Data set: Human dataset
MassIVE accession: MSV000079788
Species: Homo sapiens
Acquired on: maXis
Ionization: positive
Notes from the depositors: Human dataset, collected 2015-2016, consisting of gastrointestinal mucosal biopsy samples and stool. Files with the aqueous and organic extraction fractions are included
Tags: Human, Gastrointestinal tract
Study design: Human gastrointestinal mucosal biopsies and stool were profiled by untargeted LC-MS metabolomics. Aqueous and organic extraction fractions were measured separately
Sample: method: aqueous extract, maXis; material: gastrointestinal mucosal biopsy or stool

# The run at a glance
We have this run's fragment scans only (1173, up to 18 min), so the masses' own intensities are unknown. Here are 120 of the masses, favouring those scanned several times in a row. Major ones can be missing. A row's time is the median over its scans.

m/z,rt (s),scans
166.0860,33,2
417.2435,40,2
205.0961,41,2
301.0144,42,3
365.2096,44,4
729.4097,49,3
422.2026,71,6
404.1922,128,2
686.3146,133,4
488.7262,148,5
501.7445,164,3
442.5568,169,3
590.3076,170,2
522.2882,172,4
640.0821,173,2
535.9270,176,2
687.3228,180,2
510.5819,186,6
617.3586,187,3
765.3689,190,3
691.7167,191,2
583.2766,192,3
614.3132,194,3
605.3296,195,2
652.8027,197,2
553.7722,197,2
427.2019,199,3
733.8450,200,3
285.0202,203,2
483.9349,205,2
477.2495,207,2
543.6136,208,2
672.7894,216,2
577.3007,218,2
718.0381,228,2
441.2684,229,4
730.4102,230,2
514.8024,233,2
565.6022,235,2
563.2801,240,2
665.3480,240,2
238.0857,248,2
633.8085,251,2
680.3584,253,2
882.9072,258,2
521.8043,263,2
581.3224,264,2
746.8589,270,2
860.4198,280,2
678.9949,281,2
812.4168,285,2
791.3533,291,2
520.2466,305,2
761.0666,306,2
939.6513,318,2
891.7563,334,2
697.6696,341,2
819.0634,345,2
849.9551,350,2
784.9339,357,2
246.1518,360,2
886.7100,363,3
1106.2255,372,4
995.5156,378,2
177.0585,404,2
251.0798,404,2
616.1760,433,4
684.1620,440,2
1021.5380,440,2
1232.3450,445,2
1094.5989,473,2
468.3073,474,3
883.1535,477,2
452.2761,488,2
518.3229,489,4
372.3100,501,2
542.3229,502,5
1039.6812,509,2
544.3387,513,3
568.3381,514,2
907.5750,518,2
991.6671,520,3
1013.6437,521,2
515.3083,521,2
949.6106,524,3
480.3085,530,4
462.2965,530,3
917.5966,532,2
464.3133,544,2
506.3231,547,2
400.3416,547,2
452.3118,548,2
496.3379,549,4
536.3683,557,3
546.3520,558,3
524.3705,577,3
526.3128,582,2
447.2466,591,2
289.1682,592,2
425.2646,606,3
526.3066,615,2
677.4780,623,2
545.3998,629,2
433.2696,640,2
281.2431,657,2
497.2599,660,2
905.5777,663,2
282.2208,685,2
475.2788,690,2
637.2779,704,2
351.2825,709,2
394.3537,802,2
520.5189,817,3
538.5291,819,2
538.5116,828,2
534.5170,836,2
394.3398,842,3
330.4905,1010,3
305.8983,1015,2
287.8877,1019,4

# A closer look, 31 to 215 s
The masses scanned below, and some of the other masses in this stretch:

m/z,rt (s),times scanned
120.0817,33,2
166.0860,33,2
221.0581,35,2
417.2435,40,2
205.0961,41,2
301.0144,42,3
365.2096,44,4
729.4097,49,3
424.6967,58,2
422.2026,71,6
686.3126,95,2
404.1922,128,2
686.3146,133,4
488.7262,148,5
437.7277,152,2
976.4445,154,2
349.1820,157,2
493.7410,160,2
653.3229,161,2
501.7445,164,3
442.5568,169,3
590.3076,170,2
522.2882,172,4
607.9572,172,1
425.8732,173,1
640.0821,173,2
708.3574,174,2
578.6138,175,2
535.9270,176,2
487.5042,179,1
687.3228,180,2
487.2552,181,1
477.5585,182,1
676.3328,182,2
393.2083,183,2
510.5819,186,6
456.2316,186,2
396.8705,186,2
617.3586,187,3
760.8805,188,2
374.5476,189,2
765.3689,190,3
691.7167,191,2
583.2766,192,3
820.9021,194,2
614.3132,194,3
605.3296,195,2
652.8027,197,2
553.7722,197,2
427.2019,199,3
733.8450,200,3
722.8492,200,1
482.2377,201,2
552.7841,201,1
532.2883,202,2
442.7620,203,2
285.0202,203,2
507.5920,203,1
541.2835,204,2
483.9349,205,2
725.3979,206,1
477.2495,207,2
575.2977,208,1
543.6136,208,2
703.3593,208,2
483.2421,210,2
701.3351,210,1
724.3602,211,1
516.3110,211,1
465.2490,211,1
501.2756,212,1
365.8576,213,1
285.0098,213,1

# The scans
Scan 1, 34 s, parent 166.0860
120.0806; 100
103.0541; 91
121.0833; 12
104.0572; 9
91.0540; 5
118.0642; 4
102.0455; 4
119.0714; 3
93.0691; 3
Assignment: [M+H]+ of C9H11NO2: Phenylalanine, NC(Cc1ccccc1)C(=O)O. (p = 0.93).
Peak assignments:
  91.0540 C7H7+ benzyl/tropylium
  103.0541 C8H7+
Ranked candidates for C9H11NO2 [M+H]+:
  Phenylalanine, NC(Cc1ccccc1)C(=O)O 0.93
  something else 0.07

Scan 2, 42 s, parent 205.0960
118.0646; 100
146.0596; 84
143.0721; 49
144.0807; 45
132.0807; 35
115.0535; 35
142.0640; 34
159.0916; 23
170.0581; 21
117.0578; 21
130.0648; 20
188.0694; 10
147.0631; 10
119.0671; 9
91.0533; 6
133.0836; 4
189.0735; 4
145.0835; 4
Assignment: C11H12N2O2, seen as [M+H]+. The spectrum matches Tryptophan, NC(Cc1c[nH]c2ccccc12)C(=O)O (MSI level 2).
Peak assignments:
  91.0533 C7H7+
  115.0535 C9H7+
  118.0646 C8H8N+ from *c1c[nH]c2ccccc12
  130.0648 C9H8N+ indolylmethyl (quinolinium)
  132.0807 C9H10N+ from *Cc1c[nH]c2ccccc12
  142.0640 C10H8N+
  144.0807 C10H10N+
  146.0596 C9H8NO+
  159.0916 C10H11N2+ tryptophan immonium
  170.0581 C11H8NO+
  188.0694 C11H10NO2+

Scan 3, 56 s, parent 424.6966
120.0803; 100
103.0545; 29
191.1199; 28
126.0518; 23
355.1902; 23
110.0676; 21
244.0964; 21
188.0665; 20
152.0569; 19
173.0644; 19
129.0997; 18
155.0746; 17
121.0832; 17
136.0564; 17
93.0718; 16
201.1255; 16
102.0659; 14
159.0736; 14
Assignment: By mass alone: 103.0545 C8H7+.

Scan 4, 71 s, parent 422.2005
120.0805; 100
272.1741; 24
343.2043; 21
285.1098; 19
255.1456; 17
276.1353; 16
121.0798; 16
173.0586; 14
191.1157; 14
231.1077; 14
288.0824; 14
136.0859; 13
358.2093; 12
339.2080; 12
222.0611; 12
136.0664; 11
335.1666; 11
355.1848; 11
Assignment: Unknown.

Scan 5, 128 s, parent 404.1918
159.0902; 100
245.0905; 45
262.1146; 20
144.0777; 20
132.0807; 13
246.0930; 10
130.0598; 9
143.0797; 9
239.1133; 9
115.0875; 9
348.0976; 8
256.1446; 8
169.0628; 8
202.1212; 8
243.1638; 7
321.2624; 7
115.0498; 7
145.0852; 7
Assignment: Likely formula C19H25N5O5 ([M+H]+, ion C19H26N5O5+). (p = 0.91).
Peak assignments:
  115.0498 C4H7N2O2+
  115.0875 C5H11N2O+
  130.0598 C4H8N3O2+
  132.0807 C9H10N+
  145.0852 C7H13O3+
  159.0902 C10H11N2+
  202.1212 C13H16NO+
  239.1133 C10H15N4O3+
  245.0905 C13H13N2O3+
  256.1446 C15H18N3O+
  262.1146 C8H16N5O5+
Ranked candidates for C19H25N5O5 [M+H]+:
  CC(N)C(=O)NC(C)C(=O)NC(Cc1c[nH]c2ccccc12)C(=O)NCC(=O)O (in silico) 0.22
  something else 0.78

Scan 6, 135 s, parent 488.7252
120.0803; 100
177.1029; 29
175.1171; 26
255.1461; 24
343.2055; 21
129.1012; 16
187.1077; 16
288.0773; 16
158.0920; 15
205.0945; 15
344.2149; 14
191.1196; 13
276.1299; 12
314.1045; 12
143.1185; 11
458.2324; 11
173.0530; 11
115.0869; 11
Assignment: By mass alone: 143.1185 C7H15N2O+, 115.0869 C5H11N2O+.

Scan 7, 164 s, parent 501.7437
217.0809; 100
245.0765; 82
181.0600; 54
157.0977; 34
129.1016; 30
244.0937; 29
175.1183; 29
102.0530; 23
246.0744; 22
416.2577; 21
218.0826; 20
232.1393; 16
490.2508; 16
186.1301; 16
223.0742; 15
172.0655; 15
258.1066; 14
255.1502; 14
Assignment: Not annotated.

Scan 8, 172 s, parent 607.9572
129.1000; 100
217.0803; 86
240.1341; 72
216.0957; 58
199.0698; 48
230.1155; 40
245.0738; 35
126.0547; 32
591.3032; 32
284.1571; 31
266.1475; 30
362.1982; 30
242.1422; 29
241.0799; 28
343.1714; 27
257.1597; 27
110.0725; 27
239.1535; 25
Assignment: Not annotated.

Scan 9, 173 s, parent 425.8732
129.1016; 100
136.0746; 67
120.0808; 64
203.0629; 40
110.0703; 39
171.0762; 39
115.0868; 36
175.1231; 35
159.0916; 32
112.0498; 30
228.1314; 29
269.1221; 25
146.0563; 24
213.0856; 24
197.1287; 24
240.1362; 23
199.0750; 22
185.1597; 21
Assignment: By mass alone: 115.0868 C5H11N2O+.

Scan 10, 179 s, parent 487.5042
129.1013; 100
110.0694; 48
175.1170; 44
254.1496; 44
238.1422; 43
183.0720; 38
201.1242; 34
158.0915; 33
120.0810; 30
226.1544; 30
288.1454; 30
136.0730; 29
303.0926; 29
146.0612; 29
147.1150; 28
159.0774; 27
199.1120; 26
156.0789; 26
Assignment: No confident match or formula.

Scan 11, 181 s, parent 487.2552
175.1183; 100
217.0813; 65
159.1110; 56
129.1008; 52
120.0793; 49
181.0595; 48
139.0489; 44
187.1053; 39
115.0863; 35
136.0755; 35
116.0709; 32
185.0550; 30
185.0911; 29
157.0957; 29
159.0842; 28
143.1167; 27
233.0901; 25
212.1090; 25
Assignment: By mass alone: 116.0709 C5H10NO2+, 115.0863 C5H11N2O+.

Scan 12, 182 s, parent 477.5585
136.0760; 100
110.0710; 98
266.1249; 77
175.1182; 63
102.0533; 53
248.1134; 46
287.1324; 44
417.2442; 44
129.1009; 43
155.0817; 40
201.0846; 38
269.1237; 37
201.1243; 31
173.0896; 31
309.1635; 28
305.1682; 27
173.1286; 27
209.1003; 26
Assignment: By mass alone: 102.0533 C4H8NO2+.

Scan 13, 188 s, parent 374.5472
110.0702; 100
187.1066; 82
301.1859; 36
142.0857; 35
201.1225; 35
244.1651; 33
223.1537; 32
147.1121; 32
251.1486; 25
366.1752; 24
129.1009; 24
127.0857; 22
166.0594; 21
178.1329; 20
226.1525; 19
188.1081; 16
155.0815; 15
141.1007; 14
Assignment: Unknown.

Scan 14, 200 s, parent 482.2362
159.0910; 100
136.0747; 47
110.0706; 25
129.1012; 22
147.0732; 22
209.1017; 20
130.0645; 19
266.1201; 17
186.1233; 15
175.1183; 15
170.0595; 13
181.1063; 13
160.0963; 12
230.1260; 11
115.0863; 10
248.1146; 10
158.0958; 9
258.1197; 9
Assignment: By mass alone: 115.0863 C5H11N2O+.

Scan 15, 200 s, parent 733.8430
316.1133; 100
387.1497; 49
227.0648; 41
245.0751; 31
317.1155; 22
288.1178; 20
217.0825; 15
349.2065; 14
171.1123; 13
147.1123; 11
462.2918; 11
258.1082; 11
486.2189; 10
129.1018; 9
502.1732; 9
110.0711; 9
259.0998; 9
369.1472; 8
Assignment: No annotation.

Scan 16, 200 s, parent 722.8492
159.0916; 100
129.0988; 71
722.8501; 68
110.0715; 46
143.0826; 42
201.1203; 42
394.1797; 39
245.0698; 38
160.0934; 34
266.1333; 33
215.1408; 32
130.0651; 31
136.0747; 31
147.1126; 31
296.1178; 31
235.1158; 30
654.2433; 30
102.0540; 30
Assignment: By mass alone: 130.0651 C9H8N+, 102.0540 C4H8NO2+. Commonly read as 130.0651 (indole methylene), though other structures fit.

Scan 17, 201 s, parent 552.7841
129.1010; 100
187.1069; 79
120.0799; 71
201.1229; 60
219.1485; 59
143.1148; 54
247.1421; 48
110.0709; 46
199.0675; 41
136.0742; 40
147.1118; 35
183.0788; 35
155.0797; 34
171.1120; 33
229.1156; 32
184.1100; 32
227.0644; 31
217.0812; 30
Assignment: No confident match or formula.

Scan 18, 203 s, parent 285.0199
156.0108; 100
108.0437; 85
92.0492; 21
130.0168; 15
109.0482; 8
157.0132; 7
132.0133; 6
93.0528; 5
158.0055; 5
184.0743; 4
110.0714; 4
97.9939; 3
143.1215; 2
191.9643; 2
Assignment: Likely Sulfachloropyridazine, Nc1ccc(S(=O)(=O)Nc2ccc(Cl)nn2)cc1 (C10H9ClN4O2S, [M+H]+). (p = 0.76).
Peak assignments:
  92.0492 C6H6N+ from *c1ccc(N)cc1
  108.0437 C6H6NO+
  130.0168 C4H5ClN3+ from *Nc1ccc(Cl)nn1
  156.0108 C6H6NO2S+ from *S(=O)(=O)c1ccc(N)cc1
Ranked candidates for C10H9ClN4O2S [M+H]+:
  Sulfachloropyridazine, Nc1ccc(S(=O)(=O)Nc2ccc(Cl)nn2)cc1 0.76
  Sulfaclozine, Nc1ccc(S(=O)(=O)Nc2cncc(Cl)n2)cc1 0.04
  something else 0.20

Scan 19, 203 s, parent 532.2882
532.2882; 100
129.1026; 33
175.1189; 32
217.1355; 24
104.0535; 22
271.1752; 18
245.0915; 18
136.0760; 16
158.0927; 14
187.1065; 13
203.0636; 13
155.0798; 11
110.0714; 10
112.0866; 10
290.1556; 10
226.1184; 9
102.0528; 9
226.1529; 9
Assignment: Unassigned.

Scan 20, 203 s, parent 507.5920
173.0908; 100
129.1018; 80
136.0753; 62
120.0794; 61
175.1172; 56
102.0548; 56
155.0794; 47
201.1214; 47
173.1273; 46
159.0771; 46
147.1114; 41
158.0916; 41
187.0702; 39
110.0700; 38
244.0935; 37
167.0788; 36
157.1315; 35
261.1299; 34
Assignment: By mass alone: 147.1114 C6H15N2O2+, 102.0548 C4H8NO2+.

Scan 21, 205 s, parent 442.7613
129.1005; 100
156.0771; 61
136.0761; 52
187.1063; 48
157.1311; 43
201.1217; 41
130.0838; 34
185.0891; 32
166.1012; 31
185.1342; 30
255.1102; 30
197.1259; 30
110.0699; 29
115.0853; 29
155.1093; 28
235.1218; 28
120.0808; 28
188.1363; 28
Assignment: By mass alone: 115.0853 C5H11N2O+.

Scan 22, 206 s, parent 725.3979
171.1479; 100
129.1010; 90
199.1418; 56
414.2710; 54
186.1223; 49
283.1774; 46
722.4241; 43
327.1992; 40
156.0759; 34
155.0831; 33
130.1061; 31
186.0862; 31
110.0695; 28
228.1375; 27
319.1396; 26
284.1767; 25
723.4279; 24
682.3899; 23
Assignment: Mass differences fit HNCO to 682.3899.

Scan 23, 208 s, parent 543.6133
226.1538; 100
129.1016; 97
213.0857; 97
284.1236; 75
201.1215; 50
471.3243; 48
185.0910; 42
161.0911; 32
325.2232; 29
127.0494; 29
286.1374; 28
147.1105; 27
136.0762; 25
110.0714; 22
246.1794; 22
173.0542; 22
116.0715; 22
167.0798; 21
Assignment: By mass alone: 173.0542 C6H9N2O4+, 116.0715 C5H10NO2+.

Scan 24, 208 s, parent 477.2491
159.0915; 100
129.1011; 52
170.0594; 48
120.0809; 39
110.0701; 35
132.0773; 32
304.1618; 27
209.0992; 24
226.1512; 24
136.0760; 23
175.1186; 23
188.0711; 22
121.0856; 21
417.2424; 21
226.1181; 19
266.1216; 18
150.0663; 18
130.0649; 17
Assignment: By mass alone: 130.0649 C9H8N+, 121.0856 C5H13O3+. Commonly read as 130.0649 (indole methylene), though other structures fit.

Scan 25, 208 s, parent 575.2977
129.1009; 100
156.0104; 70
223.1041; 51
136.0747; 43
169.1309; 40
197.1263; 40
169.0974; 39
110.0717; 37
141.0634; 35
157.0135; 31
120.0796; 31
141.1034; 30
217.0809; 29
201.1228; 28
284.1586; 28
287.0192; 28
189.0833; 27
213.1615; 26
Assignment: By mass alone: 141.1034 C7H13N2O+.

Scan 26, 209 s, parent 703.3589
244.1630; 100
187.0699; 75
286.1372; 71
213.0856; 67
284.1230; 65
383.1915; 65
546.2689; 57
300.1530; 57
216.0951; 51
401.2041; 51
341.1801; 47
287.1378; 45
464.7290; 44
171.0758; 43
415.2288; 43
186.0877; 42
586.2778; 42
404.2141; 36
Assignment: Likely formula C29H50N8O12 ([M+H]+, ion C29H51N8O12+). This scan alone may not settle the call. (p = 0.87).
Peak assignments:
  171.0758 C7H11N2O3+
  186.0877 C7H12N3O3+
  586.2778 C24H40N7O10+

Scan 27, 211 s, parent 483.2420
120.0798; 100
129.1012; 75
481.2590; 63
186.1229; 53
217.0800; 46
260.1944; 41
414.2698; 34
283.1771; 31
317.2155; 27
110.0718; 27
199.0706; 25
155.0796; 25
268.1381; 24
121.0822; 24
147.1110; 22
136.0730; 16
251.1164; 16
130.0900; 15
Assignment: By mass alone: 147.1110 C6H15N2O2+.

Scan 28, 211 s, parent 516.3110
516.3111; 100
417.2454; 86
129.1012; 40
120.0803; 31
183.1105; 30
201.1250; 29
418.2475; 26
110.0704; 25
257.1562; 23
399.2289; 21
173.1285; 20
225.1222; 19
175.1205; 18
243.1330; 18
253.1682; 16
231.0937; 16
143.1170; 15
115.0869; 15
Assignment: Likely formula C22H41N7O7 ([M+H]+, ion C22H42N7O7+). This scan alone may not settle the call. (p = 0.75).
Peak assignments:
  110.0704 C5H8N3+
  115.0869 C5H11N2O+
  143.1170 C7H15N2O+
  173.1285 C8H17N2O2+
  225.1222 C11H17N2O3+
  231.0937 C4H15N4O7+
  253.1682 C17H21N2+
  257.1562 C6H21N6O5+
  417.2454 C17H33N6O6+
  516.3111 C22H42N7O7+ (precursor)

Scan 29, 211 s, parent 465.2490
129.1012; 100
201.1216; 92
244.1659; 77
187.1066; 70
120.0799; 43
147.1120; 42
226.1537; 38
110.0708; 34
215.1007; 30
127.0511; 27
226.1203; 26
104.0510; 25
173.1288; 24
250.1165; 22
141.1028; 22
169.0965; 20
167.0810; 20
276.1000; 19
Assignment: Formula candidates: C26H33N4O4+, score 0.12.

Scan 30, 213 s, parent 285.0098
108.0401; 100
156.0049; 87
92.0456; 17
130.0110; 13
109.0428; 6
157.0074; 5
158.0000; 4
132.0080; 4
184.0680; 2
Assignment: Formula candidates: C9H9N4O3S2+, score 0.43.

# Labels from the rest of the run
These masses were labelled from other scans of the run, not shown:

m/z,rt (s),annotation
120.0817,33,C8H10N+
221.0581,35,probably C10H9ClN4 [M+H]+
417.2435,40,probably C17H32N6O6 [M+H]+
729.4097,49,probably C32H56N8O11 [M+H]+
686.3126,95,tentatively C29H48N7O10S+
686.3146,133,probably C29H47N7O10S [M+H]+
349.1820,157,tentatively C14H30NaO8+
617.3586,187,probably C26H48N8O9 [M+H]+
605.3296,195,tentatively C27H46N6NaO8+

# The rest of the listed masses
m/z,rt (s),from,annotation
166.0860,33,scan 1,"Phenylalanine, C9H11NO2 [M+H]+"
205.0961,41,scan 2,"putatively Tryptophan, C11H12N2O2 [M+H]+"
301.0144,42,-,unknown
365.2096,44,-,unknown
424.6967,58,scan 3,unknown
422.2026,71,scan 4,unknown
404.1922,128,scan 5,probably C19H25N5O5 [M+H]+
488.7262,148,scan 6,unknown
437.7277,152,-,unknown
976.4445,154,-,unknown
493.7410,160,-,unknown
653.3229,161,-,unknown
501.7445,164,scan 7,unknown
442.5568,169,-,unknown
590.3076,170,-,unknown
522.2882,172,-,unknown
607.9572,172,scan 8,unknown
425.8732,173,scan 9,unknown
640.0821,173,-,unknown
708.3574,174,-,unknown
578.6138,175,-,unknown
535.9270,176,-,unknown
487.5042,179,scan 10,unknown
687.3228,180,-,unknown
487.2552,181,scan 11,unknown
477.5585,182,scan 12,unknown
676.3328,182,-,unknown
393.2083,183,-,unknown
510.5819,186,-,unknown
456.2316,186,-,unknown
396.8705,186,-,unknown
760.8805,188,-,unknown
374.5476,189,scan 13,unknown
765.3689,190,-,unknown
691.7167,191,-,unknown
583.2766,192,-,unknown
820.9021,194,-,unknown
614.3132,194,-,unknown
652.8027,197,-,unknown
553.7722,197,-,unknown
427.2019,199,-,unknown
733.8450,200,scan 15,unknown
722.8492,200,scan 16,unknown
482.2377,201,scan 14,unknown
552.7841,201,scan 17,unknown
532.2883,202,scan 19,unknown
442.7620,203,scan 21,unknown
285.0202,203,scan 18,"likely Sulfachloropyridazine, C10H9ClN4O2S [M+H]+, often an added standard"
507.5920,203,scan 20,unknown
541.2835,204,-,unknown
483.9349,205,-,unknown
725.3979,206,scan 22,unknown
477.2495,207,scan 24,unknown
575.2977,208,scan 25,unknown
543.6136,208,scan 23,unknown
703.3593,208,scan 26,probably C29H50N8O12 [M+H]+
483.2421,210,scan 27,unknown
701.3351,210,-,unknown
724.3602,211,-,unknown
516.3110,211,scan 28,probably C22H41N7O7 [M+H]+
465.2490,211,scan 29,unknown
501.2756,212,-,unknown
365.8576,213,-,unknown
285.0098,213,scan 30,unknown